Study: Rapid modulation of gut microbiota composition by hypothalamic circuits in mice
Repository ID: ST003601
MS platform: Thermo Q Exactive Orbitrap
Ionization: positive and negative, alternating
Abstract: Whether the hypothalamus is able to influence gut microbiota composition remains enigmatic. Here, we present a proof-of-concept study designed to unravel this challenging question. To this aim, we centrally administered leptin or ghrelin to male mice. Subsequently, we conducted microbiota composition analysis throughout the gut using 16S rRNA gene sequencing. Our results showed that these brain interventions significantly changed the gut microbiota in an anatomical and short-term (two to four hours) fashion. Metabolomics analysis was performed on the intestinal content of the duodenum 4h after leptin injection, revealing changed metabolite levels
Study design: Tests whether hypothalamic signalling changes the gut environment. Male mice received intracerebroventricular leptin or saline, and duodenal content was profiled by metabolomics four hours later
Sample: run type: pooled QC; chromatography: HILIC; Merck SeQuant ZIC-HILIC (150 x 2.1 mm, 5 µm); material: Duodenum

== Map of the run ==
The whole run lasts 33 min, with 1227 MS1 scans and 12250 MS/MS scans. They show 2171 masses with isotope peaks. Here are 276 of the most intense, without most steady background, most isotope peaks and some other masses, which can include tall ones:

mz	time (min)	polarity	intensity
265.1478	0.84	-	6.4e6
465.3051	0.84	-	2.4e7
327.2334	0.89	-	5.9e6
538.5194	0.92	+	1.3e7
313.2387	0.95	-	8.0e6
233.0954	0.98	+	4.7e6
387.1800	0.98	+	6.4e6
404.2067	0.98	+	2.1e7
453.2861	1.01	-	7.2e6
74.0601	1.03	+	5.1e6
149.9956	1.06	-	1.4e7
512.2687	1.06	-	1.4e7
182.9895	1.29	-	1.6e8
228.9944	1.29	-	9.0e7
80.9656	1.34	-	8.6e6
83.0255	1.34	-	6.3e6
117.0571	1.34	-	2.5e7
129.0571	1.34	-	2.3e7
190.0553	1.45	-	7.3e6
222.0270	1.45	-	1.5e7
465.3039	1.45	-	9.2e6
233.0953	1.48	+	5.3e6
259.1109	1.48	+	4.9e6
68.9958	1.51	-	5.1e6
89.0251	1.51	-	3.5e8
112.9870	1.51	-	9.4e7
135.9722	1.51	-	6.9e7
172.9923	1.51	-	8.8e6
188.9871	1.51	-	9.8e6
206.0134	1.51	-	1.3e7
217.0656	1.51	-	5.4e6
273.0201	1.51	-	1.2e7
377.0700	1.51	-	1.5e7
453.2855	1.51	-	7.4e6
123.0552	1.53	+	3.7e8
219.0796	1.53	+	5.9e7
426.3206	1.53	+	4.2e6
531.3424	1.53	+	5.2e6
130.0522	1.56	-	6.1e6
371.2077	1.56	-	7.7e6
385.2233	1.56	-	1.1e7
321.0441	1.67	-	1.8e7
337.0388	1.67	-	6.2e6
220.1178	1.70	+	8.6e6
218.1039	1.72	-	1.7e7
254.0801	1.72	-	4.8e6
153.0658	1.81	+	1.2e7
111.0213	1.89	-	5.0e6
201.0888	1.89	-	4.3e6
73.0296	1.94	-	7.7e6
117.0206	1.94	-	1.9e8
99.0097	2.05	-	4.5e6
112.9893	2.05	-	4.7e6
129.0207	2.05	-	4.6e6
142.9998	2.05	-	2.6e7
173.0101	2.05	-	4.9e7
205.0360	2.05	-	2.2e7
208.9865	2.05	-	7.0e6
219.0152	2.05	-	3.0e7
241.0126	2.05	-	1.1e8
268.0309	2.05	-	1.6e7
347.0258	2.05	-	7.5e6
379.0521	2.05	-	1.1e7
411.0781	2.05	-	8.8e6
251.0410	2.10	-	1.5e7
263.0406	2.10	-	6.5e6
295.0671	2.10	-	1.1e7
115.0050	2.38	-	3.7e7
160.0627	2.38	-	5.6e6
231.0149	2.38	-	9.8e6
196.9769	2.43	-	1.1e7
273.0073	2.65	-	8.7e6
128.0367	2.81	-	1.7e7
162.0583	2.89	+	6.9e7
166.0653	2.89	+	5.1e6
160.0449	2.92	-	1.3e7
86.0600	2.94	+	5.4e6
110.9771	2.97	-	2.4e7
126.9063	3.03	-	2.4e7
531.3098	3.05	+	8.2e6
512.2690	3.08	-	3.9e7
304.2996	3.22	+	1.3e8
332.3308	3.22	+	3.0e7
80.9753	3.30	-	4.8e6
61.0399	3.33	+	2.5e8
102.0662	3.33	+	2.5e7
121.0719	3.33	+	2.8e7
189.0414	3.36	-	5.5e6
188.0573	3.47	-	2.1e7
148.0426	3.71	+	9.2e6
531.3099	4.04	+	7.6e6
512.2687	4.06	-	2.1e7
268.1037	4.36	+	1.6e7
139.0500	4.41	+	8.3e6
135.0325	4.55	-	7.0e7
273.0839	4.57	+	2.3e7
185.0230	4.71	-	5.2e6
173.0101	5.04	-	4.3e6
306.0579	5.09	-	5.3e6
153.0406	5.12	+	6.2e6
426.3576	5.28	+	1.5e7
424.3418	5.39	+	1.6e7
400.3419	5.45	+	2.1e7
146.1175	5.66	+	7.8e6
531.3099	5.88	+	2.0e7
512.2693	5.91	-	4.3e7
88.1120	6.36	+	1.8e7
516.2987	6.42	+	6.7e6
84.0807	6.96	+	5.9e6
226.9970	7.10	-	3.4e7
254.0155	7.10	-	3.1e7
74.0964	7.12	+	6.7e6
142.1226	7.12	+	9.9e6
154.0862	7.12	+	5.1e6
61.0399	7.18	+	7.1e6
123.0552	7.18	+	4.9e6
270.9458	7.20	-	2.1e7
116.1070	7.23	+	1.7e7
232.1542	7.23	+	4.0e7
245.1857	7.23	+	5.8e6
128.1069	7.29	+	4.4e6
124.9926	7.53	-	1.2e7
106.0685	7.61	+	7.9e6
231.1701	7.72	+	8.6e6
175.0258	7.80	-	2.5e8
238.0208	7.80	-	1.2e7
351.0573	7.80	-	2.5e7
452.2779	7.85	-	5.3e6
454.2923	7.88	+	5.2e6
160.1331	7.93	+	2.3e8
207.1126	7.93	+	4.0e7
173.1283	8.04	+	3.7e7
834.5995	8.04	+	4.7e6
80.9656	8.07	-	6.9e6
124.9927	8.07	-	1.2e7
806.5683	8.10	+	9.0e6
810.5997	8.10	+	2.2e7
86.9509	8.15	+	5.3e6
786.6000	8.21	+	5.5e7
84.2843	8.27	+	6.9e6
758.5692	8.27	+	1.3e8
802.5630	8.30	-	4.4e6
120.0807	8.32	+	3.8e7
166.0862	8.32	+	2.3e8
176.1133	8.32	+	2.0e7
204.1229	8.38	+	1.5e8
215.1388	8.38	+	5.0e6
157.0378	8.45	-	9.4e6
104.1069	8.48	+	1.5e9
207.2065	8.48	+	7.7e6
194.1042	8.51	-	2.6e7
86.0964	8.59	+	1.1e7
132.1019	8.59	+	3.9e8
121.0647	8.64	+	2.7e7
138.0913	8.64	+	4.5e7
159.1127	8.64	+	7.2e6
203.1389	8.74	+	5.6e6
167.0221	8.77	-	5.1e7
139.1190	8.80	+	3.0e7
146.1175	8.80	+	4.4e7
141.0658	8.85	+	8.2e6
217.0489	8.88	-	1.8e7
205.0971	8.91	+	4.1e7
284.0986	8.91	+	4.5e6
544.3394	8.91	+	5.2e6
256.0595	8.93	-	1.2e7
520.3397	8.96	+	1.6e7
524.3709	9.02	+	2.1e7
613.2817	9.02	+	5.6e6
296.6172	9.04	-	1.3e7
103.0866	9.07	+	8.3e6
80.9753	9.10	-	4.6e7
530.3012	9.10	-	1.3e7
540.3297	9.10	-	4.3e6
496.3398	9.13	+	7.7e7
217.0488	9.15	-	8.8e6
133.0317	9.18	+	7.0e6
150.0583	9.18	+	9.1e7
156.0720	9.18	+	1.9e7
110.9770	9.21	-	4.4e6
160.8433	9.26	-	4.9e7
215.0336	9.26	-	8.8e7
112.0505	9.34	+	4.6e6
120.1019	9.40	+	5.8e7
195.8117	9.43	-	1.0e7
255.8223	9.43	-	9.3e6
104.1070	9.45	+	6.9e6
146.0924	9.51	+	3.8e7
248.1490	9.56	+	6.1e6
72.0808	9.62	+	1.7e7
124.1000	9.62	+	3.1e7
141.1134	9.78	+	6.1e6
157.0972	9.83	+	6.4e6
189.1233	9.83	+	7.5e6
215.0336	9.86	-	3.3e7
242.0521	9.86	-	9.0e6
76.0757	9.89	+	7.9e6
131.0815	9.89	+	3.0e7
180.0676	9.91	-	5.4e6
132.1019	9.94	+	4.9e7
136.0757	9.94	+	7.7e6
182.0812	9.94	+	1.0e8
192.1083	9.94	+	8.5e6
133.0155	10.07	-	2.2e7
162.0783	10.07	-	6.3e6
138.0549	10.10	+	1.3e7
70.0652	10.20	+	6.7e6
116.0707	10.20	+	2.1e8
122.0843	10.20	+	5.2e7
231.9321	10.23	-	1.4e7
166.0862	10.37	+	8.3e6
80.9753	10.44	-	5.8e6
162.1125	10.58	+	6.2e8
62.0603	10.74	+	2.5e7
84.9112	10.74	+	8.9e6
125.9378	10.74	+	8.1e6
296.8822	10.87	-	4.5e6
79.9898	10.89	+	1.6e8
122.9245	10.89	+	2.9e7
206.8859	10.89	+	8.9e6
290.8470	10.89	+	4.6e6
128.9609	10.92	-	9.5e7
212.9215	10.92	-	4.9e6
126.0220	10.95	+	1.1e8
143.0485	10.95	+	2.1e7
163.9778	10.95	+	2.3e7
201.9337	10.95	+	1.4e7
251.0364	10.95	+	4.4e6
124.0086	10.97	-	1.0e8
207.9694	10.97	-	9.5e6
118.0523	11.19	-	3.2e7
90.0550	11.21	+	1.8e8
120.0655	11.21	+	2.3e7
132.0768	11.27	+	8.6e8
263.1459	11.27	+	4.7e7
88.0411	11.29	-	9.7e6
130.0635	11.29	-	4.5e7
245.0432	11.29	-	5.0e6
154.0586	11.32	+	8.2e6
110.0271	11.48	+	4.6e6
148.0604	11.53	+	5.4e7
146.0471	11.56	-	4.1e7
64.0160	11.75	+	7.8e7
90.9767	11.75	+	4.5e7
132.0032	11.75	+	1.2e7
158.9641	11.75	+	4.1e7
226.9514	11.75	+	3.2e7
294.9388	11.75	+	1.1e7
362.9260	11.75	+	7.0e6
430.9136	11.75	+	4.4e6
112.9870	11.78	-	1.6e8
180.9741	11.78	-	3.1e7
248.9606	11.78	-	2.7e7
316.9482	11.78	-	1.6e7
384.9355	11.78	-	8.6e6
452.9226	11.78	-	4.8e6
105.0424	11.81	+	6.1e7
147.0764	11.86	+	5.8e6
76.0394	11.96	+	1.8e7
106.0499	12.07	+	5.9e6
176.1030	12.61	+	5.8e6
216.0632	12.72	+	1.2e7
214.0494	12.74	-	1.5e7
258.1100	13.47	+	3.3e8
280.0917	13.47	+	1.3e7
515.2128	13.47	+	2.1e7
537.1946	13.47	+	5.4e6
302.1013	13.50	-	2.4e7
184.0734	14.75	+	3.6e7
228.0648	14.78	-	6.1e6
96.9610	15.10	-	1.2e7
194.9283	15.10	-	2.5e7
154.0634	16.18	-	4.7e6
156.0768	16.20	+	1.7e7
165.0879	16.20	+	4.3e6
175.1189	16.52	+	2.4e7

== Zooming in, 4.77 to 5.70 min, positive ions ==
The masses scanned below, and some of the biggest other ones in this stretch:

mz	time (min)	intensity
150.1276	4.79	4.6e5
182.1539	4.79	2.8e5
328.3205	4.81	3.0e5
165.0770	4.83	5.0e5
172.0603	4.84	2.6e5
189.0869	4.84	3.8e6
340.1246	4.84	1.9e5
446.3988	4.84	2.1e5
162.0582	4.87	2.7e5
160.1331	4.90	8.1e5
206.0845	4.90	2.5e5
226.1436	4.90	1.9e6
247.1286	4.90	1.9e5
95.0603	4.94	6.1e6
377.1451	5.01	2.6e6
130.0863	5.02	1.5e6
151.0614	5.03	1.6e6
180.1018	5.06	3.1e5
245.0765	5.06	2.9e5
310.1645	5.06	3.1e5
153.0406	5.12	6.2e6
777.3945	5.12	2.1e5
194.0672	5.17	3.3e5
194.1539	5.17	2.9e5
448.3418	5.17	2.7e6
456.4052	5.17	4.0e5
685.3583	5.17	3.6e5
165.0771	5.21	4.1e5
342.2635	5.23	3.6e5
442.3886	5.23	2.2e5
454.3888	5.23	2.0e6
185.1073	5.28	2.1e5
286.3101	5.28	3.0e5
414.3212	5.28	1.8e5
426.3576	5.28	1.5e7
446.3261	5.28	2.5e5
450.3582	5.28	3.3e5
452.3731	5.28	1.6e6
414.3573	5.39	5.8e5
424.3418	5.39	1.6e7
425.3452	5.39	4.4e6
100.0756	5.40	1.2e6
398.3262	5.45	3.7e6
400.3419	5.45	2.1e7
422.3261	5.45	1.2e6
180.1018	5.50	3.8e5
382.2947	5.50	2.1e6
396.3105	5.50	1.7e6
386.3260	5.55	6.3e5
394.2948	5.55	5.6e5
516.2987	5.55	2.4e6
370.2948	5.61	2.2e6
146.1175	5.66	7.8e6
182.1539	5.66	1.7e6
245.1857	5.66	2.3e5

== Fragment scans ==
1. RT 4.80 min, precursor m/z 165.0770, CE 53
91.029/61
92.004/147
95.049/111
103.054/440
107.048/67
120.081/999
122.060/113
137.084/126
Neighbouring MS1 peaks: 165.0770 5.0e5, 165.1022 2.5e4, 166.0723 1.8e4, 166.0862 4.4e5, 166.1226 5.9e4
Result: Ion formula C7H9N4O+; adduct and structure open. A better scan would help confirm this. Much of the strong signal is not assigned to this ion.

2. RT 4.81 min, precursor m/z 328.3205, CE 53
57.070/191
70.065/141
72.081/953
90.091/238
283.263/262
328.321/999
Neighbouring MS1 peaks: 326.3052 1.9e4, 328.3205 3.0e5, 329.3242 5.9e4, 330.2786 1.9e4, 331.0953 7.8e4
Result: C20H42NO2+; most likely C20H41NO2 as [M+H]+. No structure assigned. Class: Fatty Acyls.
Assigned peaks:
57.070 C4H9+
70.065 C4H8N+
72.081 C4H10N+
90.091 C4H12NO+
283.263 C18H35O2+ (loss of C2H7N)
328.321 precursor
Structure candidates for C20H41NO2 [M+H]+, most likely first:
2-(dimethylamino)ethyl hexadecanoate, CCCCCCCCCCCCCCCC(=O)OCCN(C)C: 0.16
1-(dimethylamino)ethyl hexadecanoate, CCCCCCCCCCCCCCCC(=O)OC(C)N(C)C: 0.09
something else: 0.75

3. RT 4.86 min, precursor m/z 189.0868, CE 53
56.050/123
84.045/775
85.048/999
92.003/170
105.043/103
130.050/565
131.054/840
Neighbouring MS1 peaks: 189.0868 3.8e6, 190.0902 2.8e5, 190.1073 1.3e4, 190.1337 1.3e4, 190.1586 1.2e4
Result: Ion formula C7H13N2O4+; adduct and structure open. Much of the strong signal is not assigned to this ion.

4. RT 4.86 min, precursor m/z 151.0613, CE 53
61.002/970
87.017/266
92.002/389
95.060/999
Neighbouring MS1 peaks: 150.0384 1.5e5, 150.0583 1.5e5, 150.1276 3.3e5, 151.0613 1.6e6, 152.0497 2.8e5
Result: Ion formula C6H7N4O+; adduct and structure open. A better scan would help confirm this. Much of the strong signal is not assigned to this ion.

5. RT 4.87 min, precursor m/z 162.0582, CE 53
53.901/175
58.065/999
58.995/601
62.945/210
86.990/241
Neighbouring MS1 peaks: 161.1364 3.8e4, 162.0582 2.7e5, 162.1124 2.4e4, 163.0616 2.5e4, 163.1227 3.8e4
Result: Ion formula C6H12NO2S+; adduct and structure open. Class: Carboxylic acids and derivatives.
Assigned peaks:
58.065 C3H8N+
58.995 C2H3S+
86.990 C3H3OS+ (loss of C3H9NO)
Structure candidates for C6H11NO2S [M+H]+, most likely first:
CC1(C)NC(C(=O)O)CS1: 0.22
allyl cysteine, C=CCNC(CS)C(=O)O: 0.05
2-(prop-1-en-2-ylamino)-3-sulfanylpropanoic acid, C=C(C)NC(CS)C(=O)O: 0.04
something else: 0.69

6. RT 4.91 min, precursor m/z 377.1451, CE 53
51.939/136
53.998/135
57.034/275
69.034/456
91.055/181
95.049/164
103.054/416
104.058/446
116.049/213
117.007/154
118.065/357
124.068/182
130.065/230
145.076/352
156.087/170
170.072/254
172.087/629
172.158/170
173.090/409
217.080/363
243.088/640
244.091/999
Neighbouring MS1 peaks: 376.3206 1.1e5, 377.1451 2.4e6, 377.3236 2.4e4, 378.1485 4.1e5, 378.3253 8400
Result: Ion formula C17H21N4O6+; adduct and structure open. Class: Pteridines and derivatives.
Assigned peaks:
53.998 C2NO+
57.034 C3H5O+
69.034 C4H5O+
91.055 C7H7+
95.049 C6H7O+
103.054 C8H7+
116.049 C8H6N+
118.065 C8H8N+
130.065 C9H8N+
145.076 C9H9N2+
170.072 C10H8N3+
172.087 C10H10N3+
243.088 C12H11N4O2+

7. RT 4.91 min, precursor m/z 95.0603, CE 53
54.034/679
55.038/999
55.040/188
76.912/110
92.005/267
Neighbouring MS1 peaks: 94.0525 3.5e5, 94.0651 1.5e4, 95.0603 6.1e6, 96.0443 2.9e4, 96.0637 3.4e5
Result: Best ion formula, uncertain: C5H7N2+. Much of the strong signal is not assigned to this ion.

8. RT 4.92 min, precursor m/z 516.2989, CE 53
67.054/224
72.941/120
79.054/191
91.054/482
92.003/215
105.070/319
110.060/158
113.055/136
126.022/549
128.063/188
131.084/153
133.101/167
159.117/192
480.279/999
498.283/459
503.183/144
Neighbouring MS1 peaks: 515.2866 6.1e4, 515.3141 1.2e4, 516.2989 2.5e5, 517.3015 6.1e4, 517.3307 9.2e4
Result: Best ion formula, uncertain: C26H46NO7S+.
Assigned peaks:
67.054 C5H7+
79.054 C6H7+
91.054 C7H7+
105.070 C8H9+
110.060 C6H8NO+
126.022 C2H8NO3S+
128.063 C10H8+•
133.101 C10H13+
159.117 C12H15+
480.279 C26H42NO5S+ (loss of 2 H2O)

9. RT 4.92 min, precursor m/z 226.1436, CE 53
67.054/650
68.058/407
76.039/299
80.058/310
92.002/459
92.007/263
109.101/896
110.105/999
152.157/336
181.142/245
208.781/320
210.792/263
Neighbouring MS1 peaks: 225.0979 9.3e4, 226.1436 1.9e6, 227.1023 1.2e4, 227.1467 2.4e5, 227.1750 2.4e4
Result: Best ion formula, uncertain: C12H20NO3+. Much of the strong signal is not assigned to this ion.

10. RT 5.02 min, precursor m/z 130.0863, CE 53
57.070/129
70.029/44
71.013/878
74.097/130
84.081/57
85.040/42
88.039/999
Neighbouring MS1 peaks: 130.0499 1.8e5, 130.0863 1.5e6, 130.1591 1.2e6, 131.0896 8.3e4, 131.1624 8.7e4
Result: C6H12NO2+; most likely C6H11NO2 as [M+H]+. No structure assigned.
Assigned peaks:
57.070 C4H9+ (loss of C2H3NO2)
70.029 C3H4NO+ (loss of C3H8O)
71.013 C3H3O2+ (loss of C3H9N)
74.097 C4H12N+ (loss of C2O2)
84.081 C5H10N+ (loss of CH2O2)
88.039 C3H6NO2+ (loss of C3H6)
Structure candidates for C6H11NO2 [M+H]+, most likely first:
CC(C)NC(=O)C=CO (in silico): 0.09
3-propoxyprop-2-enamide, CCCOC=CC(N)=O: 0.03
3-hydroxy-N-propylprop-2-enamide, CCCNC(=O)C=CO: 0.03
something else: 0.85

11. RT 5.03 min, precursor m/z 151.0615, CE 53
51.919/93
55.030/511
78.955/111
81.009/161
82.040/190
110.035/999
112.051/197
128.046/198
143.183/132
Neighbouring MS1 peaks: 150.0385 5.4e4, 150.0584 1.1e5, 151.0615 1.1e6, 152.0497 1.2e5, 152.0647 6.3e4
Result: Ion formula C6H7N4O+; adduct and structure open. Class: Imidazopyrimidines.
Assigned peaks:
55.030 C2H3N2+ (loss of C4H4N2O)
81.009 C3HN2O+ (loss of C3H6N2)
82.040 C3H4N3+ (loss of C3H3NO)
110.035 C4H4N3O+ (loss of C2H3N)
112.051 C4H6N3O+ (loss of C2HN)

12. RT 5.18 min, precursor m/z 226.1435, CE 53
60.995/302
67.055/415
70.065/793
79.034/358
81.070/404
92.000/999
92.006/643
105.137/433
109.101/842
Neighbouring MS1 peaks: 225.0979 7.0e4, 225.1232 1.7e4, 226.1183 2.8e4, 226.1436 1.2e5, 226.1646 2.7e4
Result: Ion formula C12H20NO3+; adduct and structure open. A better scan would help confirm this. Much of the strong signal is not assigned to this ion.

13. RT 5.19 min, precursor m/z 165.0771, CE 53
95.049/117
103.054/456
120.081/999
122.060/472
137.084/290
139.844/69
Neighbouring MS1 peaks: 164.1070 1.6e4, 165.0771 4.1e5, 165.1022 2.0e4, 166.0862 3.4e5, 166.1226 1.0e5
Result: Ion formula C7H9N4O+; adduct and structure open. A better scan would help confirm this. Much of the strong signal is not assigned to this ion.

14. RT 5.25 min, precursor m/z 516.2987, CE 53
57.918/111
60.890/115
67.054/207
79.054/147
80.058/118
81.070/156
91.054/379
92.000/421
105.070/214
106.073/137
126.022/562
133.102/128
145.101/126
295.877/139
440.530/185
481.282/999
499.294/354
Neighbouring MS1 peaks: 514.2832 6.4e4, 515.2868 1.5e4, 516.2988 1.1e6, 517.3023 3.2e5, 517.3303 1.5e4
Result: Ion formula C26H46NO7S+; adduct and structure open.

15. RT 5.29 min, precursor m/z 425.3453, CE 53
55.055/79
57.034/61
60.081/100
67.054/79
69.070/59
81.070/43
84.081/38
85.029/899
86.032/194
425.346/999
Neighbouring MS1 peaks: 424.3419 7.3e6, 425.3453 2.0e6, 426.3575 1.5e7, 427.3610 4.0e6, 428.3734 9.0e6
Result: Ion formula C25H46NO4+; adduct and structure open. Class: Fatty Acyls. What was isolated is the M+1 isotope of that ion.

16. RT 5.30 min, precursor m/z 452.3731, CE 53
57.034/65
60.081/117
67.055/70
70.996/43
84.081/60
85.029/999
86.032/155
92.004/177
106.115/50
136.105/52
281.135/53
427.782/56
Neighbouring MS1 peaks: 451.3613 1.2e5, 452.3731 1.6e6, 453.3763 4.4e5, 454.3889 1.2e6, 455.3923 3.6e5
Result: Ion formula C27H50NO4+; adduct and structure open. Class: Fatty Acyls. A better scan would help confirm this.
Assigned peaks:
57.034 C3H5O+
60.081 C3H10N+
67.055 C5H7+
84.081 C5H10N+
85.029 C4H5O2+

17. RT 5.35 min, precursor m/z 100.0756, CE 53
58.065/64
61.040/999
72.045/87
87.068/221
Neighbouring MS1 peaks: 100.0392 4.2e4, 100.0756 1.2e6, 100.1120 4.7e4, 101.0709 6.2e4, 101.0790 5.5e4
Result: Ion formula C5H10NO+; adduct and structure open. Much of the strong signal is not assigned to this ion.

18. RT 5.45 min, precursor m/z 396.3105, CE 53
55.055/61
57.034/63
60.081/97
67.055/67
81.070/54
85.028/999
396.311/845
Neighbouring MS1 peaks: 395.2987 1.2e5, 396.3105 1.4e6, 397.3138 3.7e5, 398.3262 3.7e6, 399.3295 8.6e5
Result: Ion formula C23H42NO4+; adduct and structure open. Class: Fatty Acyls.
Assigned peaks:
55.055 C4H7+
57.034 C3H5O+
60.081 C3H10N+
67.055 C5H7+
81.070 C6H9+
85.028 C4H5O2+
396.311 precursor

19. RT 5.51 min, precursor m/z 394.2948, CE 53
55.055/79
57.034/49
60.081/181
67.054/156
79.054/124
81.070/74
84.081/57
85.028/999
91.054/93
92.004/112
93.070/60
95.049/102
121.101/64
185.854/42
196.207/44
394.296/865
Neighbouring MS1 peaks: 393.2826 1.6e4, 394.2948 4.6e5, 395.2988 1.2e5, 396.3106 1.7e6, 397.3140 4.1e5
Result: Ion formula C23H40NO4+; adduct and structure open. Class: Fatty Acyls.
Assigned peaks:
55.055 C4H7+
57.034 C3H5O+
60.081 C3H10N+
67.054 C5H7+
79.054 C6H7+
81.070 C6H9+
84.081 C5H10N+
85.028 C4H5O2+
91.054 C7H7+
93.070 C7H9+
95.049 C6H7O+
121.101 C9H13+
196.207 C13H26N+
394.296 precursor

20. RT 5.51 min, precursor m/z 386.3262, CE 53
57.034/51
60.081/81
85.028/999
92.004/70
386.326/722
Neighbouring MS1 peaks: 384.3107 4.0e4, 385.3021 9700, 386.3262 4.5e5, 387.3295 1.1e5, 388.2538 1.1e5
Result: Ion formula C22H44NO4+; adduct and structure open. Class: Fatty Acyls.
Assigned peaks:
57.034 C3H5O+
60.081 C3H10N+
85.028 C4H5O2+
386.326 precursor

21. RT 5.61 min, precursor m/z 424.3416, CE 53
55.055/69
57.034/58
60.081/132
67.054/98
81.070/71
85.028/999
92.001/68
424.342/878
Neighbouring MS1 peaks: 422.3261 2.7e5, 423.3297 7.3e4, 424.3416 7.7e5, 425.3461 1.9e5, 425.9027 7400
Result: Ion formula C25H46NO4+; adduct and structure open. Class: Fatty Acyls.
Assigned peaks:
55.055 C4H7+
57.034 C3H5O+
60.081 C3H10N+
67.054 C5H7+
81.070 C6H9+
85.028 C4H5O2+
424.342 precursor

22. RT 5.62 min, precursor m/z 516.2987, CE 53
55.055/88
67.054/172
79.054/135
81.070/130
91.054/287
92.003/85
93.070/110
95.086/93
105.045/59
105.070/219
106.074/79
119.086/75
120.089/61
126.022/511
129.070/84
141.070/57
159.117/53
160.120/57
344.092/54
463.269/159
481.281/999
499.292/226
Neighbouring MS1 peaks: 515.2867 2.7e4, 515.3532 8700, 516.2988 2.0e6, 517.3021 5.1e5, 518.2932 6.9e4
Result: Ion formula C26H46NO7S+; adduct and structure open. Class: Steroids and steroid derivatives.
Assigned peaks:
55.055 C4H7+
67.054 C5H7+
79.054 C6H7+
81.070 C6H9+
91.054 C7H7+
93.070 C7H9+
95.086 C7H11+
105.070 C8H9+
119.086 C9H11+
126.022 C2H8NO3S+
129.070 C10H9+
141.070 C11H9+
159.117 C12H15+

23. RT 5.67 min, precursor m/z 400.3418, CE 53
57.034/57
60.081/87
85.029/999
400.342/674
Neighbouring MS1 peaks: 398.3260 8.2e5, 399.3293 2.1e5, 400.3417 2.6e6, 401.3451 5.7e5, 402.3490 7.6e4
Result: Ion formula C23H46NO4+; adduct and structure open. Class: Fatty Acyls.
Assigned peaks:
57.034 C3H5O+
60.081 C3H10N+
85.029 C4H5O2+
400.342 precursor

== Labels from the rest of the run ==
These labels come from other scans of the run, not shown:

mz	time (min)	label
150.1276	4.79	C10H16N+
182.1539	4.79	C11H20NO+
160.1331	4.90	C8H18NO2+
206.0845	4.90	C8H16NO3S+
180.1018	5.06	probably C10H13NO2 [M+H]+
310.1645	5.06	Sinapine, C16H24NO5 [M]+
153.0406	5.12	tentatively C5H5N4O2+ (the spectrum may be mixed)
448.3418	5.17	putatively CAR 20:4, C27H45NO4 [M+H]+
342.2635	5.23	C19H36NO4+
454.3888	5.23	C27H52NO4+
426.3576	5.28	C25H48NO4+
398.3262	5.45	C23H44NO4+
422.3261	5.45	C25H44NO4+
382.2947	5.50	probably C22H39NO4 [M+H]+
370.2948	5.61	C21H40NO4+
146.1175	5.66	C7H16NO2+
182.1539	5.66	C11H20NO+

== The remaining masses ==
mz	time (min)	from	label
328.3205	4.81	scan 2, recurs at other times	probably C20H41NO2 [M+H]+ (perhaps background, or a peak's tail)
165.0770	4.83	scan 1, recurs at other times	probably C7H9N4O+ (the spectrum may be mixed) (perhaps background, or a peak's tail)
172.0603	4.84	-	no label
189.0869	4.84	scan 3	probably C7H13N2O4+ (the spectrum may be mixed)
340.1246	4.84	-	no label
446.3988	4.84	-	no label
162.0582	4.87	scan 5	C6H12NO2S+
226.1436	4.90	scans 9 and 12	tentatively C12H20NO3+ (the spectrum may be mixed)
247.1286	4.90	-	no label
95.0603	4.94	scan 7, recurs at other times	tentatively C5H7N2+ (the spectrum may be mixed) (perhaps background, or a peak's tail)
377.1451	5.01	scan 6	C17H21N4O6+
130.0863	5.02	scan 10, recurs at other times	probably C6H11NO2 [M+H]+ (perhaps background, or a peak's tail)
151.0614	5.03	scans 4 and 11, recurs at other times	probably C6H7N4O+ (the spectrum may be mixed) (perhaps background, or a peak's tail)
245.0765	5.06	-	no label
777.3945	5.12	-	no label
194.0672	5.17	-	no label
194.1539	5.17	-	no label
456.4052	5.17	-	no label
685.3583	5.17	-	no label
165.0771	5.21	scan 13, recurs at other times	probably C7H9N4O+ (the spectrum may be mixed) (perhaps background, or a peak's tail)
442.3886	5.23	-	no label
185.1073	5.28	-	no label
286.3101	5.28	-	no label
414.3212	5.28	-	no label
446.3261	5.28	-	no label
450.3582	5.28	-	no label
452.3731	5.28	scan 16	probably C27H50NO4+
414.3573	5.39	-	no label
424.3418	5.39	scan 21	C25H46NO4+
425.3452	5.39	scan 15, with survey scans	probably an isotope peak of 424.3418
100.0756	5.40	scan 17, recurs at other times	probably C5H10NO+ (the spectrum may be mixed) (perhaps background, or a peak's tail)
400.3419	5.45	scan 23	C23H46NO4+
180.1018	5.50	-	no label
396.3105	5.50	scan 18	C23H42NO4+
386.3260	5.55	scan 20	C22H44NO4+
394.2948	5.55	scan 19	C23H40NO4+
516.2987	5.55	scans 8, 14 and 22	tentatively C26H46NO7S+
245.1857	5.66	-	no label